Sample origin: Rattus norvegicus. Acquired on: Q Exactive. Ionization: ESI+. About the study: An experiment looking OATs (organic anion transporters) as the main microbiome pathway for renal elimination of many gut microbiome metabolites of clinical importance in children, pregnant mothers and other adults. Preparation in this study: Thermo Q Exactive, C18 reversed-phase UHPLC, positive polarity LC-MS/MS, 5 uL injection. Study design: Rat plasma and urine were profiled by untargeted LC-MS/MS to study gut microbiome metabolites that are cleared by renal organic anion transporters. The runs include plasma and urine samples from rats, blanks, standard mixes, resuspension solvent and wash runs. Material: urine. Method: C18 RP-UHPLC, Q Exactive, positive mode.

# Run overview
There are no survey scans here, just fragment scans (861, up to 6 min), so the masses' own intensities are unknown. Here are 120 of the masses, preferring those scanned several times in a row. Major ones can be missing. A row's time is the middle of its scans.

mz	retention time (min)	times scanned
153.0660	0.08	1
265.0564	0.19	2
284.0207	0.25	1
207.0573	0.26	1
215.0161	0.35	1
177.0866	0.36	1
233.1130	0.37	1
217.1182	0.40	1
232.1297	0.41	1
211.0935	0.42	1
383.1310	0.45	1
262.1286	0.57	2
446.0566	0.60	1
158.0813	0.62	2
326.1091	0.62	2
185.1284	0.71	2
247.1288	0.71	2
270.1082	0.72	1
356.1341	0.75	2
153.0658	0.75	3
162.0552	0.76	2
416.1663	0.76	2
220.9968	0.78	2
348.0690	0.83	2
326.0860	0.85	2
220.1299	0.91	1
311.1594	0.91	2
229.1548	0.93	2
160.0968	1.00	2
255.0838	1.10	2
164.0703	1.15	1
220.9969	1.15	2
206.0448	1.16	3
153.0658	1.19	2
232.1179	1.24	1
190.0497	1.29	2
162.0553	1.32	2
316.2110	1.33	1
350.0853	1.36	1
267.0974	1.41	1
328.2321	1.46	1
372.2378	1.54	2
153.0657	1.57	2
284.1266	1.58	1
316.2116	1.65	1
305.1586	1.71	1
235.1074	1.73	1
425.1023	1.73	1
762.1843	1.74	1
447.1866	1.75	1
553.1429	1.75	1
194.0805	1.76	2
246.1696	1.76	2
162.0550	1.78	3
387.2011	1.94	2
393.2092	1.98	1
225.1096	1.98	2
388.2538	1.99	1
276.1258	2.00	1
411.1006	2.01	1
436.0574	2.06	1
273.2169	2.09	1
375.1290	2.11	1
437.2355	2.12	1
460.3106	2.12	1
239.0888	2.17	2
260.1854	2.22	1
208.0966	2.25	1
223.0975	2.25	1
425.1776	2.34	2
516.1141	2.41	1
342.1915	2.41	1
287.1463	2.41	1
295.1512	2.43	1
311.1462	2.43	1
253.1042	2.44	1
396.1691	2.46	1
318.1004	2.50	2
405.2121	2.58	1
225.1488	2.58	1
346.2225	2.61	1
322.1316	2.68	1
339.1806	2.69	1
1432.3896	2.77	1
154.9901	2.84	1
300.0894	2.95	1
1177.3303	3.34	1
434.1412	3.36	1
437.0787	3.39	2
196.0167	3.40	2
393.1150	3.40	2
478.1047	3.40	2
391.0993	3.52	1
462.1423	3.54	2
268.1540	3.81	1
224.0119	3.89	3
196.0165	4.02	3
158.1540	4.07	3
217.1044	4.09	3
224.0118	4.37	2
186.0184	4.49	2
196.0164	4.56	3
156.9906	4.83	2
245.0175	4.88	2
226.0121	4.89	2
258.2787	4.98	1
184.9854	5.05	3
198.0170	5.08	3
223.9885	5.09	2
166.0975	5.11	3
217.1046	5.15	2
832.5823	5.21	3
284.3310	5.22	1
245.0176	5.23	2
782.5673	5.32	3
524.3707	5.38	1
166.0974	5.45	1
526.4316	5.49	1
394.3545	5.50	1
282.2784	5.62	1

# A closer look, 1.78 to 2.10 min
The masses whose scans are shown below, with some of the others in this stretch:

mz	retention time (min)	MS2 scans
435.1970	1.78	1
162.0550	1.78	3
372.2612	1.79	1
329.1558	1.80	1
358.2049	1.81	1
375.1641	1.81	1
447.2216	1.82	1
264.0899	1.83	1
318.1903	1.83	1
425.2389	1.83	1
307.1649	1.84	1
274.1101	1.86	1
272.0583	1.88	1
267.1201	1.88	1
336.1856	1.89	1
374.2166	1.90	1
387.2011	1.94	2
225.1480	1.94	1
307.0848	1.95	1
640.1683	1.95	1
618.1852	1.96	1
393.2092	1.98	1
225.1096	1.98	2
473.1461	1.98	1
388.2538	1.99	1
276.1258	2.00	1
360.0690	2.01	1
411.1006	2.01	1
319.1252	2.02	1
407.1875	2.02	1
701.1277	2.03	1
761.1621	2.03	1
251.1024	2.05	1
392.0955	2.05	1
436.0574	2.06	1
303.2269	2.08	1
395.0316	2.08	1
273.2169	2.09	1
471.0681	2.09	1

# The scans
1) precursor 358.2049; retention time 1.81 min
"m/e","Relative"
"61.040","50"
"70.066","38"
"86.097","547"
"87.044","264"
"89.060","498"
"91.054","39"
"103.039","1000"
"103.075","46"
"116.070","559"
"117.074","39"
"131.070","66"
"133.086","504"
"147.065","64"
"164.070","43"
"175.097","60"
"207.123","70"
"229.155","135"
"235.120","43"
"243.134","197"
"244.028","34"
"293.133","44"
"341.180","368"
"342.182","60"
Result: Ranked ion formulas (unconfirmed): C18H32NO4S+, score 0.66. Assuming C18H32NO4S+: assigned ions: 131.070 C6H11O3+, 103.039 C4H7O3+, 87.044 C4H7O2+. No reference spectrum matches.

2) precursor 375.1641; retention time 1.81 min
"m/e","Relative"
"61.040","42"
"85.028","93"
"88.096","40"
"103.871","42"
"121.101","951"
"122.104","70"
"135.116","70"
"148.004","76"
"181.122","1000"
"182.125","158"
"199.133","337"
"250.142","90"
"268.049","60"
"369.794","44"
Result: Peaks explained: 199.133 C11H19O3+, 181.122 C11H17O2+, 135.116 C10H15+, 121.101 C9H13+, 85.028 C4H5O2+. Likely formula C17H26O9 ([M+H]+, ion C17H27O9+).

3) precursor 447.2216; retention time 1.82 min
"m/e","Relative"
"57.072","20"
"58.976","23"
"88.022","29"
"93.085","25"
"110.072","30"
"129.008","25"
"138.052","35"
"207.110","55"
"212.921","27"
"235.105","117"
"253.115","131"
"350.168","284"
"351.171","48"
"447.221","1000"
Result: Fragments: 350.168 C15H25N3NaO5+, 235.105 C10H16N2NaO3+, 207.110 C9H16N2NaO2+, 138.052 C5H9NNaO2+, 110.072 C5H8N3+. Likely formula C20H32N4O6 ([M+Na]+, ion C20H32N4NaO6+). Likely class: Polypeptides.

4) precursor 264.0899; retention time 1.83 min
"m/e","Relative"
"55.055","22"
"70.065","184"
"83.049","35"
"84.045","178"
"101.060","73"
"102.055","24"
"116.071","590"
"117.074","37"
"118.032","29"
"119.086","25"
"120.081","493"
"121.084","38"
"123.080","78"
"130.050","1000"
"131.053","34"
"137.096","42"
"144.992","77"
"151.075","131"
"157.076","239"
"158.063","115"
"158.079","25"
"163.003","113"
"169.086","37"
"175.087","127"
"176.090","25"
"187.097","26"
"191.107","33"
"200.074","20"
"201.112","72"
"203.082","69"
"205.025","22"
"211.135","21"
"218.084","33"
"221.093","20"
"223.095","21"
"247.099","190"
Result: Peaks explained: 130.050 C5H8NO3+, 120.081 C8H10N+, 116.071 C5H10NO2+, 70.065 C4H8N+. Likely formula C10H17NO5S ([M+H]+, ion C10H18NO5S+). Likely class: Carboxylic acids and derivatives.

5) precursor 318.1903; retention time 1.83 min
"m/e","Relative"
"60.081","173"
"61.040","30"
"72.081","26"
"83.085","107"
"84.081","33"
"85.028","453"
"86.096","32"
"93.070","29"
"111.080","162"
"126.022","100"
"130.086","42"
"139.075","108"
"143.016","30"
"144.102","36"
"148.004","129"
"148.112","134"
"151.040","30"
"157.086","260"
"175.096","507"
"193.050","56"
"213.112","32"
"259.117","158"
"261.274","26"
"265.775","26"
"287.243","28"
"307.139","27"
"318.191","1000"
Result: Assigned ions: 259.117 C12H19O6+, 175.096 C8H15O4+, 157.086 C8H13O3+, 111.080 C7H11O+, 85.028 C4H5O2+, 60.081 C3H10N+. Lipid: CAR 8:1;O2 (C15H27NO6, [M+H]+).

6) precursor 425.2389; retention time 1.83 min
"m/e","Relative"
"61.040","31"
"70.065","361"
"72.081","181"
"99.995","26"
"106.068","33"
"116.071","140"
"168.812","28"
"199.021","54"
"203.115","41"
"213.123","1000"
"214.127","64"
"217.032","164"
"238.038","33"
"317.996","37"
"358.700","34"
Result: Comes out with scan 3, and together they fit one molecule, C20H32N4O6, as [M+Na]+ there and [M+H]+ here. So this ion is probably C20H33N4O6+.

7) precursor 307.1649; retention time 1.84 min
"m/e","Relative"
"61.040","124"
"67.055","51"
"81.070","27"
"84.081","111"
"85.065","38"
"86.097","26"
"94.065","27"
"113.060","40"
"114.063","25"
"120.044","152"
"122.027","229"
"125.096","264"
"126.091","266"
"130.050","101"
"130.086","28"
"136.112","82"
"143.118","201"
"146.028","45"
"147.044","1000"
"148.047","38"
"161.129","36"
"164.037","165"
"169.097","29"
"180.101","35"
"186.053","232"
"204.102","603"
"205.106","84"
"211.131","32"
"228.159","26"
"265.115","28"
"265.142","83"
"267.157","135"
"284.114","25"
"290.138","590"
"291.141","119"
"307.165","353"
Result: Tentative composition C16H23N2O4+.

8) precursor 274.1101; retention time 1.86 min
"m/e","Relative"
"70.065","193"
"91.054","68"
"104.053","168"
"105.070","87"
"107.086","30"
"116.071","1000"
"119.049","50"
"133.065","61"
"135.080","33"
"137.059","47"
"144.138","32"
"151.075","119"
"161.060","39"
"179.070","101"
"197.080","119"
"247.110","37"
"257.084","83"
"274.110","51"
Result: Tentative composition C12H20NO4S+.

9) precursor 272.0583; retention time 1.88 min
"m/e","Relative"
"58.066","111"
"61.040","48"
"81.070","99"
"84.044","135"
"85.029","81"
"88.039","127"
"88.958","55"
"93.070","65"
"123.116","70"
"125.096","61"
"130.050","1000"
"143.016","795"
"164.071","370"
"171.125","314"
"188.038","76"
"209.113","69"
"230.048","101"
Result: Losses from the precursor: C2H2O to 230.048, C5H7NO3 to 143.016. Likely formula C11H13NO5S ([M+H]+, ion C11H14NO5S+). Likely class: Carboxylic acids and derivatives.

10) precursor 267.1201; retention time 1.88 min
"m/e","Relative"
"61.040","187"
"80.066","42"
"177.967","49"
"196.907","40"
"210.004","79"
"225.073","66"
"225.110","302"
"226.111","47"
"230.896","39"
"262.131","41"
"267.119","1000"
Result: Losses from the precursor: C2H2O to 225.110, C3H6 to 225.073. No formula scored well. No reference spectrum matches.

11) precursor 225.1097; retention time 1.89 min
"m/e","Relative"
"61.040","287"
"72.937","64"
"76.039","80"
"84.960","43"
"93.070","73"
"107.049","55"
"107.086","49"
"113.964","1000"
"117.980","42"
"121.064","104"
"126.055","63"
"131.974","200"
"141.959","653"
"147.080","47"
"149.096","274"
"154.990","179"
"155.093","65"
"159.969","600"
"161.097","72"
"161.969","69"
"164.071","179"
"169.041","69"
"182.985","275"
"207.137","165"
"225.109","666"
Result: By mass alone: 155.093 C6H11N4O+, 76.039 C2H6NO2+. No formula scored well. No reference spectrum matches.

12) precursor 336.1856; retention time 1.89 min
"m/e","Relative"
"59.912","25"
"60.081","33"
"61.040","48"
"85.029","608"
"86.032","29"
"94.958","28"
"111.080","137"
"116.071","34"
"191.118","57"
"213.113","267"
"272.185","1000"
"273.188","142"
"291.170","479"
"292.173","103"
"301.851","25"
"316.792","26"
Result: By mass alone: 111.080 C7H11O+, 85.029 C4H5O2+. Possible markers: 85.029 (the acylcarnitine marker). No formula scored well. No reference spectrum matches.

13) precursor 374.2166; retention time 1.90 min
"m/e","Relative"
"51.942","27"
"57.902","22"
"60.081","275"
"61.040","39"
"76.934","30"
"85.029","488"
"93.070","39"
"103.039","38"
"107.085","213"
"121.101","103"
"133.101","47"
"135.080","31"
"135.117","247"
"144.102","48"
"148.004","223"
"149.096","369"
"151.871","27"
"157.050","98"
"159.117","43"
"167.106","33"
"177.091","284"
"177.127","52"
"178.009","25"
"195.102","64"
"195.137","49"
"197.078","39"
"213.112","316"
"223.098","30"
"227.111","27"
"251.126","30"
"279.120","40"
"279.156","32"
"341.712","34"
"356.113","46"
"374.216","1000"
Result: Ranked ion formulas (unconfirmed): C18H32NO7+, score 0.72. Assuming C18H32NO7+: fragments: 213.112 C11H17O4+, 177.091 C11H13O2+, 149.096 C10H13O+, 135.117 C10H15+, 107.085 C8H11+, 85.029 C4H5O2+. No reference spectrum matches.

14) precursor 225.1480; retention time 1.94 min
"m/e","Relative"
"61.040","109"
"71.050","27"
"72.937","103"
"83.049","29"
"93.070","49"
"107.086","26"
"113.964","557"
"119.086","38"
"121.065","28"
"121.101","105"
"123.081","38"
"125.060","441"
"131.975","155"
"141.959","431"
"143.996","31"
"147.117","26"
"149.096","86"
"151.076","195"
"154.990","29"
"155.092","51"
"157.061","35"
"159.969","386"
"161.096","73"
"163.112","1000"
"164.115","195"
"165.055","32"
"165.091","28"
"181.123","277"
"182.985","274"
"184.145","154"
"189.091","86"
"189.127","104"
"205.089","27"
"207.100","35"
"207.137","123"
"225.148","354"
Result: Likely formula C13H20O3 ([M+H]+, ion C13H21O3+).

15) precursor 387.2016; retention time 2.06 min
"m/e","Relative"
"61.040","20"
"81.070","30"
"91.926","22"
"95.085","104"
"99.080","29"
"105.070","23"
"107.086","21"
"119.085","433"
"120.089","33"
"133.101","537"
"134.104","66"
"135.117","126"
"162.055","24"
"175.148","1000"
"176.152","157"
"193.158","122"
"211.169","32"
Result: Fragment formulas: 175.148 C13H19+, 135.117 C10H15+, 133.101 C10H13+, 119.085 C9H11+. Likely formula C19H30O8 ([M+H]+, ion C19H31O8+).

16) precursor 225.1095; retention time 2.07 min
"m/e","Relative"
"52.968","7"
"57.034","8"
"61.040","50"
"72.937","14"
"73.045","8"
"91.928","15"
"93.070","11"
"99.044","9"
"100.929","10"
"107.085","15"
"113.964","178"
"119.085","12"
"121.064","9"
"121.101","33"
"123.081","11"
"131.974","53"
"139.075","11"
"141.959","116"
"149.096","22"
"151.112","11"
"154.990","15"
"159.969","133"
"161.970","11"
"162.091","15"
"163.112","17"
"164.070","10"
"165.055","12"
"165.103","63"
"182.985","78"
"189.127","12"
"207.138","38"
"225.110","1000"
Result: Tentative composition C10H18NaO4+. The call may need more than this one scan.

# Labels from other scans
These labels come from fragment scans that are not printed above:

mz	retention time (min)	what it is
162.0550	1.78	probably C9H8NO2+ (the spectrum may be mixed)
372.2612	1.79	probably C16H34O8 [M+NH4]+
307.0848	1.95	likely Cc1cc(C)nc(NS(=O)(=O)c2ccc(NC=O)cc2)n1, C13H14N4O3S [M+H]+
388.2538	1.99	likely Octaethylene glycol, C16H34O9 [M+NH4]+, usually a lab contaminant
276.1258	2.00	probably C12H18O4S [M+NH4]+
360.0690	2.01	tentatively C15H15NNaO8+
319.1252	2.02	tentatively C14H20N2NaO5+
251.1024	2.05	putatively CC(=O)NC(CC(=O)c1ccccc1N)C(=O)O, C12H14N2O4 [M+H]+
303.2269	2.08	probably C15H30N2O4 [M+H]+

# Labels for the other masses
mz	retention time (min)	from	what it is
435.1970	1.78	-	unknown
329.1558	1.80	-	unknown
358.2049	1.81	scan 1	unknown
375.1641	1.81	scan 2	probably C17H26O9 [M+H]+
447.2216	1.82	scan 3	probably C20H32N4O6 [M+Na]+
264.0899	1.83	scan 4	probably C10H17NO5S [M+H]+
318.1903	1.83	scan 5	CAR 8:1;O2, C15H27NO6 [M+H]+
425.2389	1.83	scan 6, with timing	probably [M+H]+ of the molecule that gives 447.2216 (C20H32N4O6)
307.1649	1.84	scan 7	tentatively C16H23N2O4+
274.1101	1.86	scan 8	tentatively C12H20NO4S+
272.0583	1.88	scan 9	probably C11H13NO5S [M+H]+
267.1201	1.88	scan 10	unknown
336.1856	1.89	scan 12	unknown
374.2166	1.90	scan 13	unknown
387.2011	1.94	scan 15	probably C19H30O8 [M+H]+
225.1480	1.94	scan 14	probably C13H20O3 [M+H]+
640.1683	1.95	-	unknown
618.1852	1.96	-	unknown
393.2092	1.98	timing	probably [M+Na]+ of the molecule that gives 388.2538 (likely Octaethylene glycol), usually a lab contaminant
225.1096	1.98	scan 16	tentatively C10H18NaO4+
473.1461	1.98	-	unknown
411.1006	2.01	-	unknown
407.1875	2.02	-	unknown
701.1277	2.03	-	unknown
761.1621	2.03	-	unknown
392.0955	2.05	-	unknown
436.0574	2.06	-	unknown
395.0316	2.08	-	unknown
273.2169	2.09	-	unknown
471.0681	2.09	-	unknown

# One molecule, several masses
- At 1.82 min, 2 masses probably come from one molecule, C20H32N4O6: 447.2216 [M+Na]+ and 425.2389 [M+H]+.
- At 1.99 min, 2 masses probably come from one molecule, likely Octaethylene glycol (C16H34O9), usually a lab contaminant: 388.2538 [M+NH4]+ and 393.2092 [M+Na]+.